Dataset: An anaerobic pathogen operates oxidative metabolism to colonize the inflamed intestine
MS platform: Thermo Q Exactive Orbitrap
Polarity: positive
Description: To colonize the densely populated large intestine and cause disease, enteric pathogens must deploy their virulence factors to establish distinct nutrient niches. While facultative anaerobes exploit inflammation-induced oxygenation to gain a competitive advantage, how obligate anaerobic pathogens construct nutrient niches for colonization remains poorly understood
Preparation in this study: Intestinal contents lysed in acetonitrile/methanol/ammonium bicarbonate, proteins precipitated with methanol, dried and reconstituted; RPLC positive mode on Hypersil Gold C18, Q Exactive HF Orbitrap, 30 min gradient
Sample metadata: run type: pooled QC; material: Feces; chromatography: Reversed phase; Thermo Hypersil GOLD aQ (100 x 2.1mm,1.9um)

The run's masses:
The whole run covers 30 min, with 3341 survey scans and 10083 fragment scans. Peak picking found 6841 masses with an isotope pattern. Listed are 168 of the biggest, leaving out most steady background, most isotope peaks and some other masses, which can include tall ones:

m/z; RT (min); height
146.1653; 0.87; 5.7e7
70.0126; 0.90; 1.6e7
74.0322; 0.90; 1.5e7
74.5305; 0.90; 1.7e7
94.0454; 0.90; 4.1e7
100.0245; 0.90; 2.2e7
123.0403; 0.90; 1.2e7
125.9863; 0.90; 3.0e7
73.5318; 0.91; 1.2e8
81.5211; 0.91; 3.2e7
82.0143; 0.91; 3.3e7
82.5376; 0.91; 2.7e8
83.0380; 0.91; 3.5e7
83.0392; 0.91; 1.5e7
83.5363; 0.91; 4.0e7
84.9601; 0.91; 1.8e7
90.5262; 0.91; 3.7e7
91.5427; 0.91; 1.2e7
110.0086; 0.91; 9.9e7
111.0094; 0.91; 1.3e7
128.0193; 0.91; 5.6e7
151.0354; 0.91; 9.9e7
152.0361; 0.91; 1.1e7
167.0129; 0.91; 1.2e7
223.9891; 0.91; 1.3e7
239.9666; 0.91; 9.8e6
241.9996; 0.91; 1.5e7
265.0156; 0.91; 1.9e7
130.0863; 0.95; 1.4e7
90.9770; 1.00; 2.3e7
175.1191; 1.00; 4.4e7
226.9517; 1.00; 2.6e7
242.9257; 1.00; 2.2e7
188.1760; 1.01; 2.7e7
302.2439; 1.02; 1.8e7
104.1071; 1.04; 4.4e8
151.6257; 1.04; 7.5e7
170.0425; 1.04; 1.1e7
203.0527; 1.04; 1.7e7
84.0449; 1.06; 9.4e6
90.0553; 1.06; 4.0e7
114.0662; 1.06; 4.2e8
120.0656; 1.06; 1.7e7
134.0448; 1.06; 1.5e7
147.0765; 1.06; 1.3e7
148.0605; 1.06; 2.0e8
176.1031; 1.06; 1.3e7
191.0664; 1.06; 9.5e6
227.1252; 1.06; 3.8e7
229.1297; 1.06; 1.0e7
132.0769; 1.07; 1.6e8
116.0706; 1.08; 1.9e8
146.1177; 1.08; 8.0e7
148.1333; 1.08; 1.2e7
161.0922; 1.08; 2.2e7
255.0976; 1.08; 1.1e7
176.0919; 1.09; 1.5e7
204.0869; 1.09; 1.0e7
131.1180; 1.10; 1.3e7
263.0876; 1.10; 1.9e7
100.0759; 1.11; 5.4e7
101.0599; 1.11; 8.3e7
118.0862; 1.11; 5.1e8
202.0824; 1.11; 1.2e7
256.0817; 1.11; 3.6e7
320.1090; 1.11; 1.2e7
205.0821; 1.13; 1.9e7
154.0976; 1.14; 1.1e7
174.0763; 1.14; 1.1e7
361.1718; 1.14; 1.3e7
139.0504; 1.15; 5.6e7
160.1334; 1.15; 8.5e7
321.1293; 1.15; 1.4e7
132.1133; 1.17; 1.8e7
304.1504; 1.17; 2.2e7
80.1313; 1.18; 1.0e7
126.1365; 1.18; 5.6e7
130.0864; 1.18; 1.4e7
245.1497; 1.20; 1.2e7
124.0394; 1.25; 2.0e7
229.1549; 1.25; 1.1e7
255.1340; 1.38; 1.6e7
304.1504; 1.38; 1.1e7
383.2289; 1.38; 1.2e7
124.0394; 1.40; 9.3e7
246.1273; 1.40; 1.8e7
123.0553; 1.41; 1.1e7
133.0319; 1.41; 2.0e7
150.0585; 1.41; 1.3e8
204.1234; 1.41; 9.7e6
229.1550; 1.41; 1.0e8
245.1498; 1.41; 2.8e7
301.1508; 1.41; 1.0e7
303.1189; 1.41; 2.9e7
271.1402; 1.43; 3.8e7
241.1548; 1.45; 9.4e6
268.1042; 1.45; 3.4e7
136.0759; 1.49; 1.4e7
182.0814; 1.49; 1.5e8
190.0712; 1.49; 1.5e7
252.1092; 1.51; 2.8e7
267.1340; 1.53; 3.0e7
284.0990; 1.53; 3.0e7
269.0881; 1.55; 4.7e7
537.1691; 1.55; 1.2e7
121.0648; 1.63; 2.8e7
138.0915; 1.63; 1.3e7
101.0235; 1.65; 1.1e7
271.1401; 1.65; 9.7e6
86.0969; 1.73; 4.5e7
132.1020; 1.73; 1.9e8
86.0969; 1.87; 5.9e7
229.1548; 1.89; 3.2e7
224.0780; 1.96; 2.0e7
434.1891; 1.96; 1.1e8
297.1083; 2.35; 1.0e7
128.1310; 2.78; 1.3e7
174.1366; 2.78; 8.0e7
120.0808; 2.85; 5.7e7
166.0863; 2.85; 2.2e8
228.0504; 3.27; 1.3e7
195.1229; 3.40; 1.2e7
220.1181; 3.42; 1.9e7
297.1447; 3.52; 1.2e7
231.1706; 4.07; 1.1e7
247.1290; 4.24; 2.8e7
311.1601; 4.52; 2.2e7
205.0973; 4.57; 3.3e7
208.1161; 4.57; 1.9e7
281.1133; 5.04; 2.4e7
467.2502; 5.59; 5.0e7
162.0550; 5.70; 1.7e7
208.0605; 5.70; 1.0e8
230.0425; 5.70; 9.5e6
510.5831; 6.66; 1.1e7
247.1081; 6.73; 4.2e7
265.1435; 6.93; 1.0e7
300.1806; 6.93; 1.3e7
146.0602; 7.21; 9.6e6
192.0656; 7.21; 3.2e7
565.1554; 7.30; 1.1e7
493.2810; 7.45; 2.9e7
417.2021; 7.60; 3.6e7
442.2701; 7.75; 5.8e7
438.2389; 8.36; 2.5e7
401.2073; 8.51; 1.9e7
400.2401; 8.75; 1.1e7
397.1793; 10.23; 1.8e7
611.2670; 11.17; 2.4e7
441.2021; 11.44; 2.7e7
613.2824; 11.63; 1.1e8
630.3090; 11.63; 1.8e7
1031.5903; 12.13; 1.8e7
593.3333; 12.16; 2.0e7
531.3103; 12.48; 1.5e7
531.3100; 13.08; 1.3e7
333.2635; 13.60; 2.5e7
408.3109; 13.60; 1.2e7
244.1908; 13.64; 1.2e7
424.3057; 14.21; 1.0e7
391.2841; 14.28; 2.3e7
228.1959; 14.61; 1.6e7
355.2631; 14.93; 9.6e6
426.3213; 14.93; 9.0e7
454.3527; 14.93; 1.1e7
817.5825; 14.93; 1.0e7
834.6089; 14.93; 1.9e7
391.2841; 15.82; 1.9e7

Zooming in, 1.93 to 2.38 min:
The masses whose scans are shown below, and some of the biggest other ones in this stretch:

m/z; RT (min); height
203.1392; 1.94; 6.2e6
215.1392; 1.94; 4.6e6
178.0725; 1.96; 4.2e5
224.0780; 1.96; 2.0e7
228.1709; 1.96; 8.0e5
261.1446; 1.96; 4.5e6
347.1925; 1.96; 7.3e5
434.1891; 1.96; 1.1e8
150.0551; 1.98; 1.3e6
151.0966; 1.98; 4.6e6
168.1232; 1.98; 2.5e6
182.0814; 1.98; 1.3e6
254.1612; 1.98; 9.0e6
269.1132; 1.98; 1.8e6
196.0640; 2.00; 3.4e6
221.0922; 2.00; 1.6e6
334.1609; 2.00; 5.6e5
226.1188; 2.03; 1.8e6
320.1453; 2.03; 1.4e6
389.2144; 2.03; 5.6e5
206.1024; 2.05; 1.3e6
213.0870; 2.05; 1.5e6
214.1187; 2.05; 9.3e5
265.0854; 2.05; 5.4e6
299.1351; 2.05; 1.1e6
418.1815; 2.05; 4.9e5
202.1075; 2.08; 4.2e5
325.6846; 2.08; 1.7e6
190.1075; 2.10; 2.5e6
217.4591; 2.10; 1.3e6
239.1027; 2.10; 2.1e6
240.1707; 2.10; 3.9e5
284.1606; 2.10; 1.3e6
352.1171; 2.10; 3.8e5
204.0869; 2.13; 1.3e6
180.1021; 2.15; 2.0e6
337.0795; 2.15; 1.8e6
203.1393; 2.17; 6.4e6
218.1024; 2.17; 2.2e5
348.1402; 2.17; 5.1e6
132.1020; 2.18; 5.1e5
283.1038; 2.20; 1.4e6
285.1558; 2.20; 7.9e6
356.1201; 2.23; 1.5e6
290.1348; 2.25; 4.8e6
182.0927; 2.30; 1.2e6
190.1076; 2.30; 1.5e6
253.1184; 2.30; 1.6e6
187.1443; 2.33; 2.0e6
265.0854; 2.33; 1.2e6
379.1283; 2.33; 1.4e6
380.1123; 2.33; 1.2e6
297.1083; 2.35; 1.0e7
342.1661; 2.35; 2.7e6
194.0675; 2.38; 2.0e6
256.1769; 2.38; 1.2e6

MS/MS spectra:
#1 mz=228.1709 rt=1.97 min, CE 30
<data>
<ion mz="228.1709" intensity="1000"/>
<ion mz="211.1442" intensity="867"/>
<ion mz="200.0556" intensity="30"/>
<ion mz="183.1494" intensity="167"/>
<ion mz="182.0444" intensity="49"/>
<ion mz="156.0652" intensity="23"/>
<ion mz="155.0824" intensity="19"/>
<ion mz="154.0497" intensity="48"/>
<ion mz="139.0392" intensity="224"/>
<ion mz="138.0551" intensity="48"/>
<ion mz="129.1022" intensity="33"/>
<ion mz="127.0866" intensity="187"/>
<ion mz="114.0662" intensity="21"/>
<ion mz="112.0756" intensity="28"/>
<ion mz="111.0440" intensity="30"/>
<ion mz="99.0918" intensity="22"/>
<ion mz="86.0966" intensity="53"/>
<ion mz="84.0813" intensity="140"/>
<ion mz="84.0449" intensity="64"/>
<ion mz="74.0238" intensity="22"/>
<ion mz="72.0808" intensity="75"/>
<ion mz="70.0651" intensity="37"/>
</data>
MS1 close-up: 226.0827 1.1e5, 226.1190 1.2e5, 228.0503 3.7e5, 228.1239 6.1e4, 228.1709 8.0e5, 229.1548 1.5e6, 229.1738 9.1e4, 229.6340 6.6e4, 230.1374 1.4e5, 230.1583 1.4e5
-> Likely formula C11H21N3O2 ([M+H]+, ion C11H22N3O2+).
Candidates for C11H21N3O2 [M+H]+, with the chance of each:
18% 3-(4-aminobutyl)-6-propan-2-ylpiperazine-2,5-dione, CC(C)C1NC(=O)C(CCCCN)NC1=O (in silico)
82% other
Fragment ions:
70.0651 = C4H8N+
72.0808 = C4H10N+
84.0449 = C4H6NO+
84.0813 = C5H10N+
86.0966 = C5H12N+
127.0866 = C6H11N2O+
183.1494 = C10H19N2O+
211.1442 = C11H19N2O2+
228.1709 = precursor

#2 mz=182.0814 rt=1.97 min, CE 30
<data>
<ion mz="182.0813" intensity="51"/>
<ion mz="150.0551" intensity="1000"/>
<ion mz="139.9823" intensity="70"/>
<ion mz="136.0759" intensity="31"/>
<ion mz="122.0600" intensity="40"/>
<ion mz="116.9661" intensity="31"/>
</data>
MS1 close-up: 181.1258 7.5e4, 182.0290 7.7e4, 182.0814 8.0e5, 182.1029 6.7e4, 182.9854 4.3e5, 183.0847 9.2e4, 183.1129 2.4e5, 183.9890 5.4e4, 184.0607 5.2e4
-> Composition C9H12NO3+; not identified further. Class: Benzene and substituted derivatives.
Fragment ions:
122.0600 = C7H8NO+
150.0551 = C8H8NO2+
182.0813 = precursor

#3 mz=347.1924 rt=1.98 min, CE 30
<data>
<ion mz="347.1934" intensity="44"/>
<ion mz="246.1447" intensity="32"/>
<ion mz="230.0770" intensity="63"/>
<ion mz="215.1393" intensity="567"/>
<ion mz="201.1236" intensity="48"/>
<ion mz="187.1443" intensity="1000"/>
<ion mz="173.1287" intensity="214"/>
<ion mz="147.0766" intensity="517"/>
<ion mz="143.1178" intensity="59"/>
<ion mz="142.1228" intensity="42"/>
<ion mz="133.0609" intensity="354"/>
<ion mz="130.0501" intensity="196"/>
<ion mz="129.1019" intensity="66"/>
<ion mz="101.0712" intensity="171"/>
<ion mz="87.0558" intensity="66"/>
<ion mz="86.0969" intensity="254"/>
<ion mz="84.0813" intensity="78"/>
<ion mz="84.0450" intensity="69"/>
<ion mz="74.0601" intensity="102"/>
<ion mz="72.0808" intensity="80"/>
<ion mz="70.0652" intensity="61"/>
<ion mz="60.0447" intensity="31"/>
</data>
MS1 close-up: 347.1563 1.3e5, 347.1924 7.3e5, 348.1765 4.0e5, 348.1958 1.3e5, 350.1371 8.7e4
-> Likely formula C14H26N4O6 ([M+H]+, ion C14H27N4O6+). Class: Polypeptides.
Candidates for C14H26N4O6 [M+H]+, with the chance of each:
12% Thr-Leu-Asn, CC(C)CC(NC(=O)C(N)C(C)O)C(=O)NC(CC(N)=O)C(=O)O
3% Thr-Ile-Asn, CCC(C)C(NC(=O)C(N)C(C)O)C(=O)NC(CC(N)=O)C(=O)O
85% other
Fragment ions:
70.0652 = C4H8N+
72.0808 = C4H10N+
74.0601 = C3H8NO+
84.0450 = C4H6NO+
84.0813 = C5H10N+
86.0969 = C5H12N+
87.0558 = C3H7N2O+
101.0712 = C4H9N2O+
129.1019 = C6H13N2O+
130.0501 = C5H8NO3+
133.0609 = C4H9N2O3+
142.1228 = C8H16NO+
143.1178 = C7H15N2O+
147.0766 = C5H11N2O3+
173.1287 = C8H17N2O2+
187.1443 = C9H19N2O2+
201.1236 = C9H17N2O3+
215.1393 = C10H19N2O3+
230.0770 = C8H12N3O5+
347.1934 = precursor

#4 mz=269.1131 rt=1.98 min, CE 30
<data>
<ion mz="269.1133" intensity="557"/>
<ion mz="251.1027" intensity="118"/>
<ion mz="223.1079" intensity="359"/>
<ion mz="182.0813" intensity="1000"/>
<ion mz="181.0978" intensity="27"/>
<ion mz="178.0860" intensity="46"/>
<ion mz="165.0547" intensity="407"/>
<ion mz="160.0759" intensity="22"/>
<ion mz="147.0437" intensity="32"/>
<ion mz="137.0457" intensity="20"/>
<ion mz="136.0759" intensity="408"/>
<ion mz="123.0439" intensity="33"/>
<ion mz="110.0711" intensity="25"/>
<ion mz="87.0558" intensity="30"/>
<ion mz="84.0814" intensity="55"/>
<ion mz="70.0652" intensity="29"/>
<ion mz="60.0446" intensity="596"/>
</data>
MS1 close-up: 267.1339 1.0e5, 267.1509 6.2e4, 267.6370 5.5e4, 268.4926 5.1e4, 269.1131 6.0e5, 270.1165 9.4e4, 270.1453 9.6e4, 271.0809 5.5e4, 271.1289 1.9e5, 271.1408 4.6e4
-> [M+H]+ of Ser-Tyr (C12H16N2O5); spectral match. NC(CO)C(=O)NC(Cc1ccc(O)cc1)C(=O)O. Belongs to Carboxylic acids and derivatives.
Fragment ions:
60.0446 = C2H6NO+
87.0558 = C3H7N2O+
123.0439 = C7H7O2+
136.0759 = C8H10NO+ tyrosine immonium
147.0437 = C9H7O2+
160.0759 = C10H10NO+
165.0547 = C9H9O3+ (piece *C(Cc1ccc(O)cc1)C(=O)O)
178.0860 = C10H12NO2+
182.0813 = C9H12NO3+ (piece *NC(Cc1ccc(O)cc1)C(=O)O)
223.1079 = C11H15N2O3+
251.1027 = C12H15N2O4+
269.1133 = precursor

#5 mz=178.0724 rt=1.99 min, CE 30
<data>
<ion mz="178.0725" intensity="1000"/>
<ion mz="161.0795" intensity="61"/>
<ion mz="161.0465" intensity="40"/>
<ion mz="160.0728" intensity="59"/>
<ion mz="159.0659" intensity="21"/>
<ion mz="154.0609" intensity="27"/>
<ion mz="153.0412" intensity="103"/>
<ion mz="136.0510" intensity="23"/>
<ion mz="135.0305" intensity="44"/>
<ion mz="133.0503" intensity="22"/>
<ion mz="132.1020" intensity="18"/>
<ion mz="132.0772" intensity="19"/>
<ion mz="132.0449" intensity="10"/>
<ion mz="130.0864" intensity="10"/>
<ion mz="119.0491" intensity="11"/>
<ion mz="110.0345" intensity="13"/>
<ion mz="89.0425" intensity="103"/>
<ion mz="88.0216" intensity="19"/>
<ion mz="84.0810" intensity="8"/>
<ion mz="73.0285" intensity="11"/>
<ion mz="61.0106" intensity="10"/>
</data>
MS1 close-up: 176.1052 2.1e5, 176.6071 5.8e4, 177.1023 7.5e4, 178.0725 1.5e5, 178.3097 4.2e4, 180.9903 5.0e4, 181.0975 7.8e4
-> Mass differences fit NH3 to 161.0465, CH3NO to 133.0503. Small ions: 135.0305 C5H3N4O+, 130.0864 C6H12NO2+, 110.0345 C4H4N3O+, 84.0810 C5H10N+, 73.0285 C3H5O2+. No confident formula. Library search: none.

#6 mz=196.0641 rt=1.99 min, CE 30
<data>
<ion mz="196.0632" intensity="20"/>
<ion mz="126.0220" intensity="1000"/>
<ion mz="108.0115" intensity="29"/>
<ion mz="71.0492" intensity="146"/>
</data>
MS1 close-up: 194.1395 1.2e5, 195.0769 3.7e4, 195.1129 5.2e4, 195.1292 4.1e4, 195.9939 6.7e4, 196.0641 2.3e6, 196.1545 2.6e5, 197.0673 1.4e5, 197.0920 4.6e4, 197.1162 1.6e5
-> Likely formula C6H13NO4S ([M+H]+, ion C6H14NO4S+).
Candidates for C6H13NO4S [M+H]+, with the chance of each:
14% 2-(butanoylamino)ethanesulfonic acid, CCCC(=O)NCCS(=O)(=O)O (in silico)
86% other
Fragment ions:
71.0492 = C4H7O+
126.0220 = C2H8NO3S+
196.0632 = precursor

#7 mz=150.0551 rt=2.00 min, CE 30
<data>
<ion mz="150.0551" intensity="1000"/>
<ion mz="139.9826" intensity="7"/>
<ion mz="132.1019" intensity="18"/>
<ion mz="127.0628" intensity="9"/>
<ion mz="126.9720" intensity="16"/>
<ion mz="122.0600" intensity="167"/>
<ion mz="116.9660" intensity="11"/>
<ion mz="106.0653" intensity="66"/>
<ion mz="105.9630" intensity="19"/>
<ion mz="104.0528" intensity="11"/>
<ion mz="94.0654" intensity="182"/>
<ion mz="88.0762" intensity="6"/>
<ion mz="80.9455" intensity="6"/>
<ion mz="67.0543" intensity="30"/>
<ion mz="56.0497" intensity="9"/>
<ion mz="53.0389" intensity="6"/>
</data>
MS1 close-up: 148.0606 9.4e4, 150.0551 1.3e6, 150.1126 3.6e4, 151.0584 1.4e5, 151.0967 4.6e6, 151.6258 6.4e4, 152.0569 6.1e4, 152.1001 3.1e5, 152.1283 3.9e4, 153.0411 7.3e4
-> Appears at about the same time as scan 2, whose fragments include this mass, so it may be a piece formed before the scan. From this scan alone: Composition C8H8NO2+; not identified further. Class: Pyridines and derivatives.
Fragment ions:
67.0543 = C5H7+
94.0654 = C6H8N+
106.0653 = C7H8N+
122.0600 = C7H8NO+
150.0551 = precursor

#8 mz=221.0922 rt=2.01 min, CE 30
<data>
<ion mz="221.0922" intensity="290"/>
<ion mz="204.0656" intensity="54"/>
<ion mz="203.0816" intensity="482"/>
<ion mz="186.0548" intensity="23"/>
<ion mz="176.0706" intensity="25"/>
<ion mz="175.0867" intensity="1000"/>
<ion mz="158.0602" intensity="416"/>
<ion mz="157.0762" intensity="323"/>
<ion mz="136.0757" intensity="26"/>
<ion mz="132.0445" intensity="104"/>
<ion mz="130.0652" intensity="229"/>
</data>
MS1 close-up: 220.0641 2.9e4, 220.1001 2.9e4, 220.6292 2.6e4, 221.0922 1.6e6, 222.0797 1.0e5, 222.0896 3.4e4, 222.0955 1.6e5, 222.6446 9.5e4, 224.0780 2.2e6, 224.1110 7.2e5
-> Likely formula C11H12N2O3 ([M+H]+, ion C11H13N2O3+).
Candidates for C11H12N2O3 [M+H]+, with the chance of each:
37% Oxindolylalanine, NC(CC1C(=O)Nc2ccccc21)C(=O)O
4% O=C(O)C1CC2c3ccccc3NOC2N1
4% 2-(3-amino-2-oxo-3,4-dihydro-1H-quinolin-4-yl)acetic acid, NC1C(=O)Nc2ccccc2C1CC(=O)O
3% O=C(O)C1CC2(O)c3ccccc3NC2N1
52% other
Fragment ions:
130.0652 = C9H8N+
132.0445 = C8H6NO+
157.0762 = C10H9N2+
158.0602 = C10H8NO+
175.0867 = C10H11N2O+
203.0816 = C11H11N2O2+
204.0656 = C11H10NO3+
221.0922 = precursor

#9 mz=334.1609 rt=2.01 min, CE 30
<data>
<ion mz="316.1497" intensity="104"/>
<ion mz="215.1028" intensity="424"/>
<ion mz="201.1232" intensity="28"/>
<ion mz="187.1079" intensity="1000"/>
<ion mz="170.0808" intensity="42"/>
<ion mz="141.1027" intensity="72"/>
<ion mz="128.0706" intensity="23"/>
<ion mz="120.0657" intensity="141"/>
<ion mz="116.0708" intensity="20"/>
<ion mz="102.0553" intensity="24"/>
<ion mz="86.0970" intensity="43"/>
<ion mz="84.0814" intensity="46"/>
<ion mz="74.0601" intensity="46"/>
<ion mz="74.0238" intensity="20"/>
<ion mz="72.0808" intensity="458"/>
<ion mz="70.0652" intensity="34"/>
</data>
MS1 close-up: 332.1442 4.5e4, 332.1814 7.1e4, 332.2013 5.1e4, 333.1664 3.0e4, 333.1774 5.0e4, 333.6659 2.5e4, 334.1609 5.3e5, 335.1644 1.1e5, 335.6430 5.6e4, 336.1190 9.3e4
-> Likely formula C13H23N3O7 ([M+H]+, ion C13H24N3O7+). Class: Polypeptides.
Candidates for C13H23N3O7 [M+H]+, with the chance of each:
49% Asp-Val-Thr, CC(C)C(NC(=O)C(N)CC(=O)O)C(=O)NC(C(=O)O)C(C)O
51% other
Fragment ions:
72.0808 = C4H10N+
74.0601 = C3H8NO+
84.0814 = C5H10N+
86.0970 = C5H12N+
120.0657 = C4H10NO3+
141.1027 = C7H13N2O+
170.0808 = C8H12NO3+
187.1079 = C8H15N2O3+
215.1028 = C9H15N2O4+
316.1497 = C13H22N3O6+

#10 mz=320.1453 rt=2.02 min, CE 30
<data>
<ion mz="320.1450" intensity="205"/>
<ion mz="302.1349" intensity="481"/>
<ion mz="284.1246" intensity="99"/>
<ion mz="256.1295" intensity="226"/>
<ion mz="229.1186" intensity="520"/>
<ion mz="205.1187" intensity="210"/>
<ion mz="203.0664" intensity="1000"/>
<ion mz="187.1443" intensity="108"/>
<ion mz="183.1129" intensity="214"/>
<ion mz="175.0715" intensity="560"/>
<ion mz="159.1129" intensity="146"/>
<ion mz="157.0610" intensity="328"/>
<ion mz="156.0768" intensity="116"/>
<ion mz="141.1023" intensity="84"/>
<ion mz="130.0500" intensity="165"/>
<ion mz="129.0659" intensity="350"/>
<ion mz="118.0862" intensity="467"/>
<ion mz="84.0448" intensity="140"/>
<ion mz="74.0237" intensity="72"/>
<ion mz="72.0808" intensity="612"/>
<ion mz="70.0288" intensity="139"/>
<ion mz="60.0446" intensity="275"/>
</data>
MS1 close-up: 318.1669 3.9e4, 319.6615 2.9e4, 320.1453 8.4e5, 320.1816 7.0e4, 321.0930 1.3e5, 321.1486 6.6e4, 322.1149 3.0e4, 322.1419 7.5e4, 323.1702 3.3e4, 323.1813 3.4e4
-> Likely formula C12H21N3O7 ([M+H]+, ion C12H22N3O7+).
Fragment ions:
60.0446 = C2H6NO+
70.0288 = C3H4NO+
72.0808 = C4H10N+
74.0237 = C2H4NO2+
84.0448 = C4H6NO+
118.0862 = C5H12NO2+
129.0659 = C5H9N2O2+
130.0500 = C5H8NO3+
141.1023 = C7H13N2O+
156.0768 = C6H10N3O2+
157.0610 = C6H9N2O3+
159.1129 = C7H15N2O2+
175.0715 = C6H11N2O4+
183.1129 = C9H15N2O2+
187.1443 = C9H19N2O2+
203.0664 = C7H11N2O5+
205.1187 = C8H17N2O4+
229.1186 = C10H17N2O4+
256.1295 = C11H18N3O4+
284.1246 = C12H18N3O5+
302.1349 = C12H20N3O6+
320.1450 = precursor

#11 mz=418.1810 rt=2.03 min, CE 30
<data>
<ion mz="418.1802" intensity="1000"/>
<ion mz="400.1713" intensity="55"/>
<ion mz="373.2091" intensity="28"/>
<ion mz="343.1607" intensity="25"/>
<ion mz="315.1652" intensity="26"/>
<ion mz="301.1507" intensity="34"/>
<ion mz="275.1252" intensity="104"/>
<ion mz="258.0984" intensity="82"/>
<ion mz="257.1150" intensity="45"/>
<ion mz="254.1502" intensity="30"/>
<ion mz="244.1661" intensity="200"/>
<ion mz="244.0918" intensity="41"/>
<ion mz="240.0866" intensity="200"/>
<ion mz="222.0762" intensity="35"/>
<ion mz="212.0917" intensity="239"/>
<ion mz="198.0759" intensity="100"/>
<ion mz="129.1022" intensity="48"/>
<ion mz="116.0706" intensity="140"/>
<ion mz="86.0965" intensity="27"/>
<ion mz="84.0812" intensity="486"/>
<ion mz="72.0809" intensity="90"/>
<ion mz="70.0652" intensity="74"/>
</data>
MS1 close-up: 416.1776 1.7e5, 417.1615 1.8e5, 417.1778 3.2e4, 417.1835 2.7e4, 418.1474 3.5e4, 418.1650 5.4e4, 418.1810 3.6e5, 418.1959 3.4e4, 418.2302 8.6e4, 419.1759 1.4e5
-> Likely formula C17H27N3O9 ([M+H]+, ion C17H28N3O9+).
Fragment ions:
70.0652 = C4H8N+
72.0809 = C4H10N+
84.0812 = C5H10N+
86.0965 = C5H12N+
116.0706 = C5H10NO2+
129.1022 = C6H13N2O+
198.0759 = C9H12NO4+
212.0917 = C10H14NO4+
222.0762 = C11H12NO4+
240.0866 = C11H14NO5+
244.1661 = C11H22N3O3+
254.1502 = C12H20N3O3+
258.0984 = C11H16NO6+
400.1713 = C17H26N3O8+
418.1802 = precursor

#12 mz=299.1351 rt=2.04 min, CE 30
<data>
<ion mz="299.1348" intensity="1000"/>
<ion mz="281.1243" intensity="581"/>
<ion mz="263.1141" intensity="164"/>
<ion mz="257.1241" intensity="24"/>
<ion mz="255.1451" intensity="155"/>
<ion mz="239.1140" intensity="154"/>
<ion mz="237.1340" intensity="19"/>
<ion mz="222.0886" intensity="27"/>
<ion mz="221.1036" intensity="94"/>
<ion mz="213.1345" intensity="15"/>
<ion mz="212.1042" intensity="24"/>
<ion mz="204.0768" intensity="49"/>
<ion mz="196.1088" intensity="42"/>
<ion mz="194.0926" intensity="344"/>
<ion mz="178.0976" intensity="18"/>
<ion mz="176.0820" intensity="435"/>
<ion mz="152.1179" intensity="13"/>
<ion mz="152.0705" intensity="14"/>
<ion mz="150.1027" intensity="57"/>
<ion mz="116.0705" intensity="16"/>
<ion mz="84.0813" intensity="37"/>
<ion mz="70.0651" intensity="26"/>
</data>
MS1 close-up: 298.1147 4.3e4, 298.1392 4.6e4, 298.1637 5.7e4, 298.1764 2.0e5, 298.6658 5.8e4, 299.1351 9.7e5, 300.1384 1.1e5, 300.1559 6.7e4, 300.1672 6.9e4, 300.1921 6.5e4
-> Likely formula C12H18N4O5 ([M+H]+, ion C12H19N4O5+). Class: Carboxylic acids and derivatives.
Fragment ions:
70.0651 = C4H8N+
84.0813 = C5H10N+
150.1027 = C8H12N3+
176.0820 = C9H10N3O+
194.0926 = C9H12N3O2+
196.1088 = C9H14N3O2+
204.0768 = C10H10N3O2+
221.1036 = C10H13N4O2+
239.1140 = C10H15N4O3+
255.1451 = C11H19N4O3+
257.1241 = C10H17N4O4+
263.1141 = C12H15N4O3+
281.1243 = C12H17N4O4+
299.1348 = precursor

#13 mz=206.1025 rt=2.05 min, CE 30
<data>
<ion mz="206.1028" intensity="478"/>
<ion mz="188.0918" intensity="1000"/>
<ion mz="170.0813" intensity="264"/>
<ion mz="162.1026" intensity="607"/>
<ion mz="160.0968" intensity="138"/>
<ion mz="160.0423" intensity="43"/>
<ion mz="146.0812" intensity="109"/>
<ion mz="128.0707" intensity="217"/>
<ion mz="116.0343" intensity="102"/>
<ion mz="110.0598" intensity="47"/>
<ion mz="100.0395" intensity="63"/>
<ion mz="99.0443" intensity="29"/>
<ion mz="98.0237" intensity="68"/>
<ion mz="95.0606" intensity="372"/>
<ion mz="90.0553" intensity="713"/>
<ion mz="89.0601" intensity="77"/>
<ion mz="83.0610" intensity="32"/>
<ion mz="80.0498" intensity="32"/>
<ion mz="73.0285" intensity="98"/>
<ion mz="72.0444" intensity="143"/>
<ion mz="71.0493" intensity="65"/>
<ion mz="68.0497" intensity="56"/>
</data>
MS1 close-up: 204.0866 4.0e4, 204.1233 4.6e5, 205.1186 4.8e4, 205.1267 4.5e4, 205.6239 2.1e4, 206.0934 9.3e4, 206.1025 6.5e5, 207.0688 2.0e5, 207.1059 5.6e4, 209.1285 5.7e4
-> Likely formula C8H15NO5 ([M+H]+, ion C8H16NO5+).
Candidates for C8H15NO5 [M+H]+, with the chance of each:
25% 3-[(2,3-dihydroxy-3-methylbutanoyl)amino]propanoic acid, CC(C)(O)C(O)C(=O)NCCC(=O)O
75% other
Fragment ions:
68.0497 = C4H6N+
71.0493 = C4H7O+
72.0444 = C3H6NO+
73.0285 = C3H5O2+
89.0601 = C4H9O2+
90.0553 = C3H8NO2+
98.0237 = C4H4NO2+
100.0395 = C4H6NO2+
110.0598 = C6H8NO+
116.0343 = C4H6NO3+
128.0707 = C6H10NO2+
146.0812 = C6H12NO3+
160.0968 = C7H14NO3+
170.0813 = C8H12NO3+
188.0918 = C8H14NO4+
206.1028 = precursor

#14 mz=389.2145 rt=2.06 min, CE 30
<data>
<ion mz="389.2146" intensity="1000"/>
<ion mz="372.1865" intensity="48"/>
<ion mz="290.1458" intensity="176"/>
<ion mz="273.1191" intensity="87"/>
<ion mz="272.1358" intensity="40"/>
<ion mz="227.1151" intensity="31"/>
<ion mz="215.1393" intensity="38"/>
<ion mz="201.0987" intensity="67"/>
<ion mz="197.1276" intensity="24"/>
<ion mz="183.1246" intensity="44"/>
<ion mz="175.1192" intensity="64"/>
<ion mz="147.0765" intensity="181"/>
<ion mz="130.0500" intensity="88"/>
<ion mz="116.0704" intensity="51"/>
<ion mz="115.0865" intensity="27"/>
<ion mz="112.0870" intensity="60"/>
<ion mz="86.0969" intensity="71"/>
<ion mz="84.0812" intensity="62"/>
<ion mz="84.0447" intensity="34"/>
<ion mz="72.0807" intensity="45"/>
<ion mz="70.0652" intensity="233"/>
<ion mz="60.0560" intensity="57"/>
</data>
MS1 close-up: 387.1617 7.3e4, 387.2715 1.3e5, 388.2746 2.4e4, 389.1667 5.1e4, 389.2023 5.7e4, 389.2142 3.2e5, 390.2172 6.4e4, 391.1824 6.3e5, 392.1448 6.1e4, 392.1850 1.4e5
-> [M+H]+ of C15H28N6O6; a weak lead is Arg-Asp-Val, CC(C)C(NC(=O)C(CC(=O)O)NC(=O)C(N)CCCN=C(N)N)C(=O)O or something close to it. Class: Carboxylic acids and derivatives.
Candidates for C15H28N6O6 [M+H]+, with the chance of each:
32% Arg-Asp-Val, CC(C)C(NC(=O)C(CC(=O)O)NC(=O)C(N)CCCN=C(N)N)C(=O)O
68% other
Fragment ions:
70.0652 = C4H8N+
72.0807 = C4H10N+
84.0447 = C4H6NO+
84.0812 = C5H10N+
86.0969 = C5H12N+
112.0870 = C5H10N3+
115.0865 = C5H11N2O+
116.0704 = C5H10NO2+
130.0500 = C5H8NO3+
147.0765 = C5H11N2O3+
175.1192 = C6H15N4O2+
183.1246 = C8H15N4O+
197.1276 = C8H15N5O+•
201.0987 = C7H13N4O3+
215.1393 = C10H19N2O3+
227.1151 = C11H17NO4+•
272.1358 = C10H18N5O4+
273.1191 = C10H17N4O5+
290.1458 = C10H20N5O5+
389.2146 = precursor

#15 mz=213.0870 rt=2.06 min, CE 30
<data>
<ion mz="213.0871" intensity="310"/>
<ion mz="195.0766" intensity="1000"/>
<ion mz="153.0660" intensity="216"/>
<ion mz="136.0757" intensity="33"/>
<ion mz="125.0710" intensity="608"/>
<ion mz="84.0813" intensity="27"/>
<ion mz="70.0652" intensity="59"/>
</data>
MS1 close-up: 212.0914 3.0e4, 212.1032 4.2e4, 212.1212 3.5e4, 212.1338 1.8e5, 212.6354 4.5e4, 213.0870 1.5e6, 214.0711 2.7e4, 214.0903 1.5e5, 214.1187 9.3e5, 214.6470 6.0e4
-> Composition C9H13N2O4+; not identified further. Class: Carboxylic acids and derivatives.
Fragment ions:
70.0652 = C4H8N+
125.0710 = C6H9N2O+
153.0660 = C7H9N2O2+
195.0766 = C9H11N2O3+
213.0871 = precursor

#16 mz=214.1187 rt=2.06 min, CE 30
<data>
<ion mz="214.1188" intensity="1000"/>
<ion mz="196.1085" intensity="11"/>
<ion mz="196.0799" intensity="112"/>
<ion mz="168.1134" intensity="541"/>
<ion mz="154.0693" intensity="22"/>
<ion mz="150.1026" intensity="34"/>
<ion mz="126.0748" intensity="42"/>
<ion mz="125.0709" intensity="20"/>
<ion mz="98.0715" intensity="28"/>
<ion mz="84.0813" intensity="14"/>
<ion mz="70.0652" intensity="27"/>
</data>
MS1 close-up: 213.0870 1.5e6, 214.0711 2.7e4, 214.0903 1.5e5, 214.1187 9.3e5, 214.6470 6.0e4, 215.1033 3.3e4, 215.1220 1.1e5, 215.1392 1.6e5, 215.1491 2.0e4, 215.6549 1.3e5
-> Likely formula C9H15N3O3 ([M+H]+, ion C9H16N3O3+).
Fragment ions:
70.0652 = C4H8N+
98.0715 = C4H8N3+
150.1026 = C8H12N3+
168.1134 = C8H14N3O+
214.1188 = precursor

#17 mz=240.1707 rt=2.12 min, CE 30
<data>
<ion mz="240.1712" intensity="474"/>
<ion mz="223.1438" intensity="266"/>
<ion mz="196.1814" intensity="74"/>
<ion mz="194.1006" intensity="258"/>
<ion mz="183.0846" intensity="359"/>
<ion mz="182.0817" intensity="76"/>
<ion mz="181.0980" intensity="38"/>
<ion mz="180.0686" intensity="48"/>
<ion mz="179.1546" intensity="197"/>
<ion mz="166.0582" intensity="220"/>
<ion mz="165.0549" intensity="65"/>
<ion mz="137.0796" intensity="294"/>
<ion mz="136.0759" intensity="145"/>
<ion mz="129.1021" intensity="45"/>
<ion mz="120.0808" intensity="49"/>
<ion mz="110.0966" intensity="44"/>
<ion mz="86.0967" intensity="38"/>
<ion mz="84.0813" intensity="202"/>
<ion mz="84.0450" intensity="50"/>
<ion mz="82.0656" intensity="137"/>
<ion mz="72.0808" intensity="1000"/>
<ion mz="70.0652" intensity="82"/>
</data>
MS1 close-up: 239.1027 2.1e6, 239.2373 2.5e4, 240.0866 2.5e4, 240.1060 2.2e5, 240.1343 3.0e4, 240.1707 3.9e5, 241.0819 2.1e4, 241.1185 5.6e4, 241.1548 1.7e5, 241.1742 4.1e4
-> Tentative composition C12H22N3O2+.
Fragment ions:
70.0652 = C4H8N+
72.0808 = C4H10N+
82.0656 = C5H8N+
84.0450 = C4H6NO+
84.0813 = C5H10N+
110.0966 = C7H12N+
120.0808 = C8H10N+
129.1021 = C6H13N2O+
136.0759 = C8H10NO+
179.1546 = C11H19N2+
196.1814 = C11H22N3+
223.1438 = C12H19N2O2+
240.1712 = precursor

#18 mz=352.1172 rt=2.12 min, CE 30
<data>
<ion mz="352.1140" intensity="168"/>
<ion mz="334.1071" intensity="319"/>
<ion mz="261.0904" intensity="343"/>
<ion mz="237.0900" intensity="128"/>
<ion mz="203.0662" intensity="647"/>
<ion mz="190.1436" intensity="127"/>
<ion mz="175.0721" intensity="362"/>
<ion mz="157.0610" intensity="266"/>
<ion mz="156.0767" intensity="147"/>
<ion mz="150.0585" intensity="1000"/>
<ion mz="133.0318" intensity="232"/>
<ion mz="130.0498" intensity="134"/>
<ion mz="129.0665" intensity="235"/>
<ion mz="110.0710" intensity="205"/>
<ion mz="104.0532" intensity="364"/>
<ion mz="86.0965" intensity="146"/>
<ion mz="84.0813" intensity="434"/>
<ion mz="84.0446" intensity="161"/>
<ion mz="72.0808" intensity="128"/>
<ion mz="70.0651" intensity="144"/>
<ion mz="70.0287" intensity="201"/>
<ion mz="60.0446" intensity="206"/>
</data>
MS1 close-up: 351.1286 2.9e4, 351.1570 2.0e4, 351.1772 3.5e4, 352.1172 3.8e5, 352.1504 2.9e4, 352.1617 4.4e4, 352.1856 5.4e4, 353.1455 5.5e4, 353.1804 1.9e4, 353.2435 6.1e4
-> [M+H]+ of C12H21N3O7S; a weak lead is Asp-Ser-Met, CSCCC(NC(=O)C(CO)NC(=O)C(N)CC(=O)O)C(=O)O or something close to it.
Candidates for C12H21N3O7S [M+H]+, with the chance of each:
26% Asp-Ser-Met, CSCCC(NC(=O)C(CO)NC(=O)C(N)CC(=O)O)C(=O)O
74% other
Fragment ions:
60.0446 = C2H6NO+
70.0287 = C3H4NO+
70.0651 = C4H8N+
72.0808 = C4H10N+
84.0446 = C4H6NO+
84.0813 = C5H10N+
86.0965 = C5H12N+
104.0532 = C4H10NS+
110.0710 = C5H8N3+
129.0665 = C5H9N2O2+
130.0498 = C5H8NO3+
133.0318 = C5H9O2S+
150.0585 = C5H12NO2S+
156.0767 = C6H10N3O2+
157.0610 = C6H9N2O3+
175.0721 = C6H11N2O4+
190.1436 = C9H20NO3+
203.0662 = C7H11N2O5+
237.0900 = C8H17N2O4S+
261.0904 = C10H17N2O4S+
334.1071 = C12H20N3O6S+
352.1140 = precursor

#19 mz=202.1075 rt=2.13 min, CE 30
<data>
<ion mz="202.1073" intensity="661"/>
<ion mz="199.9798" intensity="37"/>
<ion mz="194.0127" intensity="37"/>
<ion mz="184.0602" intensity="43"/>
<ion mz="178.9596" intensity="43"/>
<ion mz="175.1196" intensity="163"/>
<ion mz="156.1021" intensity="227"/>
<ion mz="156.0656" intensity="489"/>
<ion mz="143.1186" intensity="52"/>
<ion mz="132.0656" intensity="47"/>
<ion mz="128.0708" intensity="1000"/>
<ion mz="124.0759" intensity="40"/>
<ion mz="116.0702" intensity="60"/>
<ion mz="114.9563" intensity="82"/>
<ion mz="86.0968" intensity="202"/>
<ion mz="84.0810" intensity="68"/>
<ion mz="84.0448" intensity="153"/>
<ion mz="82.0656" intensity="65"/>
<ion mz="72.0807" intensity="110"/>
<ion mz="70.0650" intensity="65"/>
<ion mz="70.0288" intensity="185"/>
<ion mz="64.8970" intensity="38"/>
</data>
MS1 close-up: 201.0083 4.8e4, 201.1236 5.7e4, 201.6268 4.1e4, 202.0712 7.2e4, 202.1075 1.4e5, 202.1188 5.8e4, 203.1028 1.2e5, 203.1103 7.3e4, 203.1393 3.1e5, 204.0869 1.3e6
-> Mass differences fit C2H6O to 156.0656. Small ions: 156.1021 C8H14NO2+, 156.0656 C7H10NO3+, 128.0708 C6H10NO2+, 116.0702 C5H10NO2+, 86.0968 C5H12N+, 84.0810 C5H10N+, 84.0448 C4H6NO+, 82.0656 C5H8N+, 72.0807 C4H10N+, 70.0650 C4H8N+, 70.0288 C3H4NO+. No confident formula. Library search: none. The spectrum may be mixed.

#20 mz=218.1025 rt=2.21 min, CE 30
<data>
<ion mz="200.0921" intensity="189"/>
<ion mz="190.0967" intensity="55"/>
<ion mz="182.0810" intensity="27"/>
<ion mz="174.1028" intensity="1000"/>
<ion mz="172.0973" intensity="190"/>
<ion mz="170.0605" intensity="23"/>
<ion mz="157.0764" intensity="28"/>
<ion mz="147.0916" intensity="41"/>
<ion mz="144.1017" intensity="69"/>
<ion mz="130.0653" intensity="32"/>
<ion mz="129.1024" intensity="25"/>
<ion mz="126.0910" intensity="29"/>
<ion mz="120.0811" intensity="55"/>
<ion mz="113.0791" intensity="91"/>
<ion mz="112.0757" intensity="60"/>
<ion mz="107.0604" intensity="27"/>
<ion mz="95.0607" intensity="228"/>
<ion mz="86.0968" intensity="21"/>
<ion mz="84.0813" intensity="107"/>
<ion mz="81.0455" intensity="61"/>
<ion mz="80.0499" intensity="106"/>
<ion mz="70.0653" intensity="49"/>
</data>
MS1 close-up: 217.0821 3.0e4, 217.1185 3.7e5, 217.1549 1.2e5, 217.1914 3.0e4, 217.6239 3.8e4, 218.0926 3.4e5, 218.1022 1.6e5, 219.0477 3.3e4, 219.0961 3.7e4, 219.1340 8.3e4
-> Small ions: 174.1028 C10H12N3+, 172.0973 C8H14NO3+, 144.1017 C7H14NO2+, 112.0757 C6H10NO+, 95.0607 C5H7N2+, 84.0813 C5H10N+, 80.0499 C5H6N+. No confident formula. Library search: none. The spectrum may be mixed.

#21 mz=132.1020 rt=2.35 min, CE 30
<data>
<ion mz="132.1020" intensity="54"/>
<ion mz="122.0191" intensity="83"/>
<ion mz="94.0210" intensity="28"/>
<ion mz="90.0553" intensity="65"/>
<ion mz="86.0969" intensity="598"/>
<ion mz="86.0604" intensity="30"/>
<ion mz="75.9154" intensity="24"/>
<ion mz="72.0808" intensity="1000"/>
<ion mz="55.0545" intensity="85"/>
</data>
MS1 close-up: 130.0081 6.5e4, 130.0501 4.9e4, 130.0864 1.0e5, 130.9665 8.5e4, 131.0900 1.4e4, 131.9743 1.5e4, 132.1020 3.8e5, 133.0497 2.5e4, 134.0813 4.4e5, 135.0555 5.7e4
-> Likely formula C6H13NO2 ([M+H]+, ion C6H14NO2+). Class: Carboxylic acids and derivatives.
Candidates for C6H13NO2 [M+H]+, with the chance of each:
11% 3-Aminocaproic acid, CCCC(N)CC(=O)O
6% beta-Homovaline, CC(C)C(N)CC(=O)O
83% other
Fragment ions:
55.0545 = C4H7+
72.0808 = C4H10N+
86.0969 = C5H12N+
90.0553 = C3H8NO2+
132.1020 = precursor

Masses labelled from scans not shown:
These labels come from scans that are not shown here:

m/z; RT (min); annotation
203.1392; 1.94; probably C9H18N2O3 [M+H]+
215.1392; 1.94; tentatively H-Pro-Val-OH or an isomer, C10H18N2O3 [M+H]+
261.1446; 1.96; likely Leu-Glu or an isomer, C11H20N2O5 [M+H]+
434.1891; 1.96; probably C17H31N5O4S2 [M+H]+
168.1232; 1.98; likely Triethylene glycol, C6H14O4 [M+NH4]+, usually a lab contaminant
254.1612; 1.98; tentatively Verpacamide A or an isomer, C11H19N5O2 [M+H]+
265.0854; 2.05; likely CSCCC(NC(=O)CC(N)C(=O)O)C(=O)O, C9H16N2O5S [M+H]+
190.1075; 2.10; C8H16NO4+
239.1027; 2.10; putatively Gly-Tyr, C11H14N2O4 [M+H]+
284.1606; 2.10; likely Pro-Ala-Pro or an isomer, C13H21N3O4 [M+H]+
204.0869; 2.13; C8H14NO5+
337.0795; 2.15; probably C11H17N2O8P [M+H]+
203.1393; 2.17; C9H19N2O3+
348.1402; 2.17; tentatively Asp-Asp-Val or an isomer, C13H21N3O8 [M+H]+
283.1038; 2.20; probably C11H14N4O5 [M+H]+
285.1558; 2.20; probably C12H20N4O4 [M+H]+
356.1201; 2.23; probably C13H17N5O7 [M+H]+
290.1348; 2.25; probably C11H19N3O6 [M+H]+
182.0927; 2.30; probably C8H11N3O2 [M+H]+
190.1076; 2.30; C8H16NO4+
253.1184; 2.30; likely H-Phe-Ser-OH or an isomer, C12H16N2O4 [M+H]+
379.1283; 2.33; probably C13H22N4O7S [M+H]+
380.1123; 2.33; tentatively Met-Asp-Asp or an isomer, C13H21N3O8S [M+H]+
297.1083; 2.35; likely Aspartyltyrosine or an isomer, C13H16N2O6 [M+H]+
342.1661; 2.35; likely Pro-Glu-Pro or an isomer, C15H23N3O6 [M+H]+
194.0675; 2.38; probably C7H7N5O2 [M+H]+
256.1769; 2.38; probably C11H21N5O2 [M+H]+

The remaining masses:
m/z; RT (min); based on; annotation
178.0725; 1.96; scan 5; not assigned
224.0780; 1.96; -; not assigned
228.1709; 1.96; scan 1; probably C11H21N3O2 [M+H]+
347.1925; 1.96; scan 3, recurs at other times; probably C14H26N4O6 [M+H]+ (perhaps background, or a peak's tail)
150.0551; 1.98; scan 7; C8H8NO2+
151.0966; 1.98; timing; probably [M+H]+ of the molecule that gives 168.1232 (likely Triethylene glycol), usually a lab contaminant
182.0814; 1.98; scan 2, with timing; C9H12NO3+, probably an in-source fragment of the molecule that gives 269.1132 (putatively Ser-Tyr)
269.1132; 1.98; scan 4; putatively Ser-Tyr, C12H16N2O5 [M+H]+
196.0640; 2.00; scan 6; probably C6H13NO4S [M+H]+
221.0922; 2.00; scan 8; probably C11H12N2O3 [M+H]+
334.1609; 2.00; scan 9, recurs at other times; probably C13H23N3O7 [M+H]+ (perhaps background, or a peak's tail)
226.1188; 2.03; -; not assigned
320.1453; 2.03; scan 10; probably C12H21N3O7 [M+H]+
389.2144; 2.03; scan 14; tentatively Arg-Asp-Val or an isomer, C15H28N6O6 [M+H]+
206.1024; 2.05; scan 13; probably C8H15NO5 [M+H]+
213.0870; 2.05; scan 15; C9H13N2O4+
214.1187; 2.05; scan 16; probably C9H15N3O3 [M+H]+
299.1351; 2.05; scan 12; probably C12H18N4O5 [M+H]+
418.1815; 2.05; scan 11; probably C17H27N3O9 [M+H]+
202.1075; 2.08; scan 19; not assigned
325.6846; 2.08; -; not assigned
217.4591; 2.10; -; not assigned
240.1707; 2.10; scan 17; tentatively C12H22N3O2+
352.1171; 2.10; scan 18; tentatively Asp-Ser-Met or an isomer, C12H21N3O7S [M+H]+
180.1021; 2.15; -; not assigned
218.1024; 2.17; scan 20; not assigned
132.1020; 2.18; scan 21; probably C6H13NO2 [M+H]+
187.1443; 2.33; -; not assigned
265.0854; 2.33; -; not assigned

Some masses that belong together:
- At 1.98 min, 2 masses probably come from one molecule, putatively Ser-Tyr (C12H16N2O5): 269.1132 [M+H]+ and 182.0814 fragment.
- At 1.98 min, 2 masses probably come from one molecule, likely Triethylene glycol (C6H14O4), usually a lab contaminant: 168.1232 [M+NH4]+ and 151.0966 [M+H]+.